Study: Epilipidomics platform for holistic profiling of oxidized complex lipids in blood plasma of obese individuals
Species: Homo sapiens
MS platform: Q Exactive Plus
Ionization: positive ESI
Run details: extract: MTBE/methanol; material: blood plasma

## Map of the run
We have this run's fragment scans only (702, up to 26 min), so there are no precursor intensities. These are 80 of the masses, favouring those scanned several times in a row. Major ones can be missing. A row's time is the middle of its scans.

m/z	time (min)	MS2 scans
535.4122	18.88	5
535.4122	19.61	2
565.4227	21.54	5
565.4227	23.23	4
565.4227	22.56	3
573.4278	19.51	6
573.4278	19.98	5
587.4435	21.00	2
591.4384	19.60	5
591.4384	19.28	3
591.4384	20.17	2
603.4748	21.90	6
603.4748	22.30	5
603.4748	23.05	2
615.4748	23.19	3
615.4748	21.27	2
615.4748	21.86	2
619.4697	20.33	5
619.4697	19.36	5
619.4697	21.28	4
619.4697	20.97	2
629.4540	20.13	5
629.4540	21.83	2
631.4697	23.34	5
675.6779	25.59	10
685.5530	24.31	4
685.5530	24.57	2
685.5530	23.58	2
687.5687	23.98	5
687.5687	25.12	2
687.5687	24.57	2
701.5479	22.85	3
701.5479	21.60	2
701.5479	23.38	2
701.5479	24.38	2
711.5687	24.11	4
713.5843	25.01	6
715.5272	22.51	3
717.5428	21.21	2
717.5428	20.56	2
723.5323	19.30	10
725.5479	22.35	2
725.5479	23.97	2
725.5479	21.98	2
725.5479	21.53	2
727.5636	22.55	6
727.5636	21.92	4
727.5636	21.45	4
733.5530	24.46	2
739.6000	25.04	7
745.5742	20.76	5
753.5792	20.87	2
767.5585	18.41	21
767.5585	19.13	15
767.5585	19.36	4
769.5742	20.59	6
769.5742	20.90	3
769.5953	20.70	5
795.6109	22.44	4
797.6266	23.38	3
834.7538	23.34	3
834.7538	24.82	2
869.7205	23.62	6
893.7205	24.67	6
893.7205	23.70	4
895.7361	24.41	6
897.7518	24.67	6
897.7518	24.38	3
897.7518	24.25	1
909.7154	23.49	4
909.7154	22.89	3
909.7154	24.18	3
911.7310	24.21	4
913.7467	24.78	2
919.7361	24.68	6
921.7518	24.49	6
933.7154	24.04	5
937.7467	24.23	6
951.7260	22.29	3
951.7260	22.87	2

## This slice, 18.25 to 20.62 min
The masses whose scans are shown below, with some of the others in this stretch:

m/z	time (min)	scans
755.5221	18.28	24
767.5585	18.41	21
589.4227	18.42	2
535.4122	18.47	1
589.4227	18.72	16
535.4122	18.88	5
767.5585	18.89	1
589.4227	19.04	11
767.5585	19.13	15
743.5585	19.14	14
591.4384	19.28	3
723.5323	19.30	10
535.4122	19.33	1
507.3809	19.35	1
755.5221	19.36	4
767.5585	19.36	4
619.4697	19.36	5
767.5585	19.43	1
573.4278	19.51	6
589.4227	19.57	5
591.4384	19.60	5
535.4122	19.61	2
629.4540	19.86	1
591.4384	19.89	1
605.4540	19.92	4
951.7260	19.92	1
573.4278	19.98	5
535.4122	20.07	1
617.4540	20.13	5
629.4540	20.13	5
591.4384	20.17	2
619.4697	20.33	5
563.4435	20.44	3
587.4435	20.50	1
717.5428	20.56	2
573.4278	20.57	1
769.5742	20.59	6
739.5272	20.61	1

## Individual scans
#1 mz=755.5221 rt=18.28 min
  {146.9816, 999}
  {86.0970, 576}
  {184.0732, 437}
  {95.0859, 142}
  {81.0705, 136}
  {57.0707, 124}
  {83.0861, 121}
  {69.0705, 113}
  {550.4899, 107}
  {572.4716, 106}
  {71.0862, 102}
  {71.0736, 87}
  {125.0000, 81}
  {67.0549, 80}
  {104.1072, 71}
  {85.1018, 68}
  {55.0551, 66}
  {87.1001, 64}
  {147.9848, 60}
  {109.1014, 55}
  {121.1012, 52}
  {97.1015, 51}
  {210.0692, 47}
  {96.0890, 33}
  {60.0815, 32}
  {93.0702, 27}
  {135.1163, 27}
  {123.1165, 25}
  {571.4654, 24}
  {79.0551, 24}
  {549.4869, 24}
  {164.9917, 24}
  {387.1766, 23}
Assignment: By mass alone: 109.1014 C8H13+, 104.1072 C5H14NO+, 97.1015 C7H13+, 95.0859 C7H11+, 86.0970 C5H12N+, 85.1018 C6H13+, 83.0861 C6H11+, 81.0705 C6H9+, 71.0862 C5H11+, 69.0705 C5H9+, 67.0549 C5H7+.

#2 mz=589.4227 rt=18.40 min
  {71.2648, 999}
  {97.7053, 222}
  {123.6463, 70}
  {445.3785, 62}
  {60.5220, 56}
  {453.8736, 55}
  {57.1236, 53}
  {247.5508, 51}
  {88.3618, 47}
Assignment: Tentative composition C32H62O7P+. A better scan would help confirm this. Much of the strong signal is not assigned to this ion.

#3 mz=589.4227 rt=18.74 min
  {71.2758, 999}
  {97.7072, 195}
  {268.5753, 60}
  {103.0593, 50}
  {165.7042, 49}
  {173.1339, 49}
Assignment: Tentative composition C32H62O7P+. A better scan would help confirm this. Much of the strong signal is not assigned to this ion.

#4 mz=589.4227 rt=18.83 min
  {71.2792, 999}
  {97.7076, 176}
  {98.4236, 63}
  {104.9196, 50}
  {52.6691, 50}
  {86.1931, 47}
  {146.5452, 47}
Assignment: Tentative composition C32H62O7P+. A better scan would help confirm this. Much of the strong signal is not assigned to this ion.

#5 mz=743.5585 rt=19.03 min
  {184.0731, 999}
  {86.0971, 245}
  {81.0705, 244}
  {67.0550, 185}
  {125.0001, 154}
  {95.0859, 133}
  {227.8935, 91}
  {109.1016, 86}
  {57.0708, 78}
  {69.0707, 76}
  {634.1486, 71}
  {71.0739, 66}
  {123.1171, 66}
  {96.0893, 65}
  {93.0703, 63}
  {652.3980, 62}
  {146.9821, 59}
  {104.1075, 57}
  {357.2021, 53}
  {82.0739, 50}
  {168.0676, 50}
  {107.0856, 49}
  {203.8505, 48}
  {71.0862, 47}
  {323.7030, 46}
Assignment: By mass alone: 123.1171 C9H15+, 109.1016 C8H13+, 104.1075 C5H14NO+, 95.0859 C7H11+, 93.0703 C7H9+, 86.0971 C5H12N+, 81.0705 C6H9+.

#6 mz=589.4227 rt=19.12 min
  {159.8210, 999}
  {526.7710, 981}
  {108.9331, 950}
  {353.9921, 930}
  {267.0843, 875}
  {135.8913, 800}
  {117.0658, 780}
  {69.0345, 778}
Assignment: Tentative composition C32H62O7P+. A better scan would help confirm this.

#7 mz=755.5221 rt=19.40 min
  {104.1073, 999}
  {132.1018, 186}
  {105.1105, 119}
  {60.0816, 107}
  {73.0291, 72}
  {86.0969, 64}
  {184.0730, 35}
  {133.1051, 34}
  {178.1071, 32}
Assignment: By mass alone: 104.1073 C5H14NO+, 86.0969 C5H12N+, 73.0291 C3H5O2+. Commonly read as 104.1073 (choline), though other structures fit.

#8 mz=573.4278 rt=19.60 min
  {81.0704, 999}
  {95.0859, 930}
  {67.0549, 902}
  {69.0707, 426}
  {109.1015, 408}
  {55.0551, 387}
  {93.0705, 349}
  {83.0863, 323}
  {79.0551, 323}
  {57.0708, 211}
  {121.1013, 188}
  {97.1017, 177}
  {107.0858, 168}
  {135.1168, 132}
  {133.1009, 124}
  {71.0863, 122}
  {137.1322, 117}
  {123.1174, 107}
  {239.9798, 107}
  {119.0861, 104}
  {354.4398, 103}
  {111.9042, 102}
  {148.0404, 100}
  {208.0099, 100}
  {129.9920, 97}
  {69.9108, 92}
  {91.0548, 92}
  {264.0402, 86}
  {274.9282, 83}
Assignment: Tentative formulas, best first: C32H62O6P+ 0.40. By mass alone: 123.1174 C9H15+, 119.0861 C9H11+, 109.1015 C8H13+, 107.0858 C8H11+, 97.1017 C7H13+, 95.0859 C7H11+, 93.0705 C7H9+, 91.0548 C7H7+, 83.0863 C6H11+, 81.0704 C6H9+, 67.0549 C5H7+.

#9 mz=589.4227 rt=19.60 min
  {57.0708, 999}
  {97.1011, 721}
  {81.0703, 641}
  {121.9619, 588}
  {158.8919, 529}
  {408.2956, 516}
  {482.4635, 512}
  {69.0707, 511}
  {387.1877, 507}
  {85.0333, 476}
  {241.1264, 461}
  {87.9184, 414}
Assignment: Tentative composition C32H62O7P+. A better scan would help confirm this.

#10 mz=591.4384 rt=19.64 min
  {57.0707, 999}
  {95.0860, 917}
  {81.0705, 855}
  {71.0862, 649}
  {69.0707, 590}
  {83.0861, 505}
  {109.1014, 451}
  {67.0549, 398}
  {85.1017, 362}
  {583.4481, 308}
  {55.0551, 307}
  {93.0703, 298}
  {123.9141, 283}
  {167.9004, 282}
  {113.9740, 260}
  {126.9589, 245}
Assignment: By mass alone: 109.1014 C8H13+, 95.0860 C7H11+, 93.0703 C7H9+, 85.1017 C6H13+, 83.0861 C6H11+, 81.0705 C6H9+, 71.0862 C5H11+, 67.0549 C5H7+.

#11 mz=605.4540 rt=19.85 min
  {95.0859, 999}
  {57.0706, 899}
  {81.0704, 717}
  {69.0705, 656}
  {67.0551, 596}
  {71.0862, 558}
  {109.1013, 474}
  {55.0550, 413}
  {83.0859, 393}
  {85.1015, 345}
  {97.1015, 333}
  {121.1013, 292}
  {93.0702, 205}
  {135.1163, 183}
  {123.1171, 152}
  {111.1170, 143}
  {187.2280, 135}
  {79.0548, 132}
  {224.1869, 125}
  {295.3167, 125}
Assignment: Tentatively the lipid PA O-30:1 (C33H65O7P, [M+H]+). A better scan would help confirm this.
Fragment ions: 55.0550 C4H7+; 57.0706 C4H9+; 67.0551 C5H7+; 69.0705 C5H9+; 71.0862 C5H11+; 79.0548 C6H7+; 81.0704 C6H9+; 83.0859 C6H11+; 85.1015 C6H13+; 93.0702 C7H9+; 95.0859 C7H11+; 97.1015 C7H13+; 109.1013 C8H13+; 111.1170 C8H15+; 123.1171 C9H15+

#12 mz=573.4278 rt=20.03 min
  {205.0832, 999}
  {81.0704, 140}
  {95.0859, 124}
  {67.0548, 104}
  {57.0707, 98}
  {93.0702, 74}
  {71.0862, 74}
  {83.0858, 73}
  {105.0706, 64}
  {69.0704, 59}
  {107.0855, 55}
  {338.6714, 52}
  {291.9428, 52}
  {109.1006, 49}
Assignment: Tentative composition C37H58NaO3+.

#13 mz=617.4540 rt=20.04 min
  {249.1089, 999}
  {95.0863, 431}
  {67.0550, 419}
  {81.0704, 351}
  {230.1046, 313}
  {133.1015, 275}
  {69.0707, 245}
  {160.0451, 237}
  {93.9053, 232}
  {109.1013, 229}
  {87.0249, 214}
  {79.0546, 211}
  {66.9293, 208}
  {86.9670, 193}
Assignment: Tentative composition C34H66O7P+. A better scan would help confirm this.
Fragment ions: 67.0550 C5H7+; 69.0707 C5H9+; 79.0546 C6H7+; 81.0704 C6H9+; 95.0863 C7H11+; 109.1013 C8H13+; 133.1015 C10H13+

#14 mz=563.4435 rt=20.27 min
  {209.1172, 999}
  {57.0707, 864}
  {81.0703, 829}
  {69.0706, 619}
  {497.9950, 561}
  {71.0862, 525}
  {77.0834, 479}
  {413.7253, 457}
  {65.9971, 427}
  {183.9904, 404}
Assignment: Ion C36H60NaO3+, likely [M+Na]+ of C36H60O3; structure open. A better scan would help confirm this.
Candidates for C36H60O3 [M+Na]+, with the chance of each: CC(=O)CCCCCCC(=O)OC1CCC2(C)C(=CCC3C2CCC2(C)C(C(C)CCCC(C)C)CCC32)C1, p=12%; CC(C)CCCC(C)C1CCC2C3CC=C4CC(OC(=O)CCCCCCCC=O)CCC4(C)C3CCC12C, p=11%; something else, p=77%
Fragment ions: 57.0707 C4H9+; 69.0706 C5H9+; 71.0862 C5H11+; 81.0703 C6H9+; 209.1172 C12H17O3+

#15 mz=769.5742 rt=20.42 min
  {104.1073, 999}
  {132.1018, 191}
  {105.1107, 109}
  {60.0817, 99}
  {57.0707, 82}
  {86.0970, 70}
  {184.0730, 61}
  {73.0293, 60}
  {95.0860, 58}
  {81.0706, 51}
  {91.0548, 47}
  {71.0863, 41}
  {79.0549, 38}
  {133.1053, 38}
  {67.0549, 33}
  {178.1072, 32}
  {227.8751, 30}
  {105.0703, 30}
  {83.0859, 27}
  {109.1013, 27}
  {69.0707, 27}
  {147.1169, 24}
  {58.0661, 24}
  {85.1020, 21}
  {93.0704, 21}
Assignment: By mass alone: 104.1073 C5H14NO+, 95.0860 C7H11+, 86.0970 C5H12N+, 81.0706 C6H9+. Commonly read as 104.1073 (choline), though other structures fit.

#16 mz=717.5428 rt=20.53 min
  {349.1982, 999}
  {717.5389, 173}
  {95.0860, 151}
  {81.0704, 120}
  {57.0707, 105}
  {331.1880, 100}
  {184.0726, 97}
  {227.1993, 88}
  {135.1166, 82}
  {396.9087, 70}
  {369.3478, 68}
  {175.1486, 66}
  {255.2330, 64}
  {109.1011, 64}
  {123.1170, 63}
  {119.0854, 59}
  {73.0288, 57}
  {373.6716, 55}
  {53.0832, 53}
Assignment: Tentative composition C45H74NaO5+.

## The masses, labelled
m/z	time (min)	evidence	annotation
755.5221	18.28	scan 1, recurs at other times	unlabelled (perhaps background, or a peak's tail)
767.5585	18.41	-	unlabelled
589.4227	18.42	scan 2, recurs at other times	tentatively C32H62O7P+ (the spectrum may be mixed) (perhaps background, or a peak's tail)
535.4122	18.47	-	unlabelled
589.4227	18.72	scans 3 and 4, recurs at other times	tentatively C32H62O7P+ (the spectrum may be mixed) (perhaps background, or a peak's tail)
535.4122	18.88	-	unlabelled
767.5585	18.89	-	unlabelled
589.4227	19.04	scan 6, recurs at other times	tentatively C32H62O7P+ (perhaps background, or a peak's tail)
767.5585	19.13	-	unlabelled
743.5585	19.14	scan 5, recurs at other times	unlabelled (perhaps background, or a peak's tail)
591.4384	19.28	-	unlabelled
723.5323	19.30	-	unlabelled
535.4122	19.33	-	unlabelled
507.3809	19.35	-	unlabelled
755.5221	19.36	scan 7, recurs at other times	unlabelled (perhaps background, or a peak's tail)
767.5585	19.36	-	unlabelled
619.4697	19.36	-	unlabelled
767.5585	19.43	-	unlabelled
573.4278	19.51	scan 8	unlabelled
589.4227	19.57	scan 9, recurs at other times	tentatively C32H62O7P+ (perhaps background, or a peak's tail)
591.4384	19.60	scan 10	unlabelled
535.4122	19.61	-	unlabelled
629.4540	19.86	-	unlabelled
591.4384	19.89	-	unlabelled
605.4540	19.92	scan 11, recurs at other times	tentatively PA O-30:1, C33H65O7P [M+H]+ (perhaps background, or a peak's tail)
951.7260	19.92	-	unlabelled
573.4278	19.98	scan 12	tentatively C37H58NaO3+
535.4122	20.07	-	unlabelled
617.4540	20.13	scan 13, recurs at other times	tentatively C34H66O7P+ (perhaps background, or a peak's tail)
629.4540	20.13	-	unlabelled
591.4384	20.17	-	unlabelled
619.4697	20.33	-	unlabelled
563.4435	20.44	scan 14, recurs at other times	probably C36H60O3 [M+Na]+ (perhaps background, or a peak's tail)
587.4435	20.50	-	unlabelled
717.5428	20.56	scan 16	tentatively C45H74NaO5+
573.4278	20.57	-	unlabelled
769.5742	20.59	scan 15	unlabelled
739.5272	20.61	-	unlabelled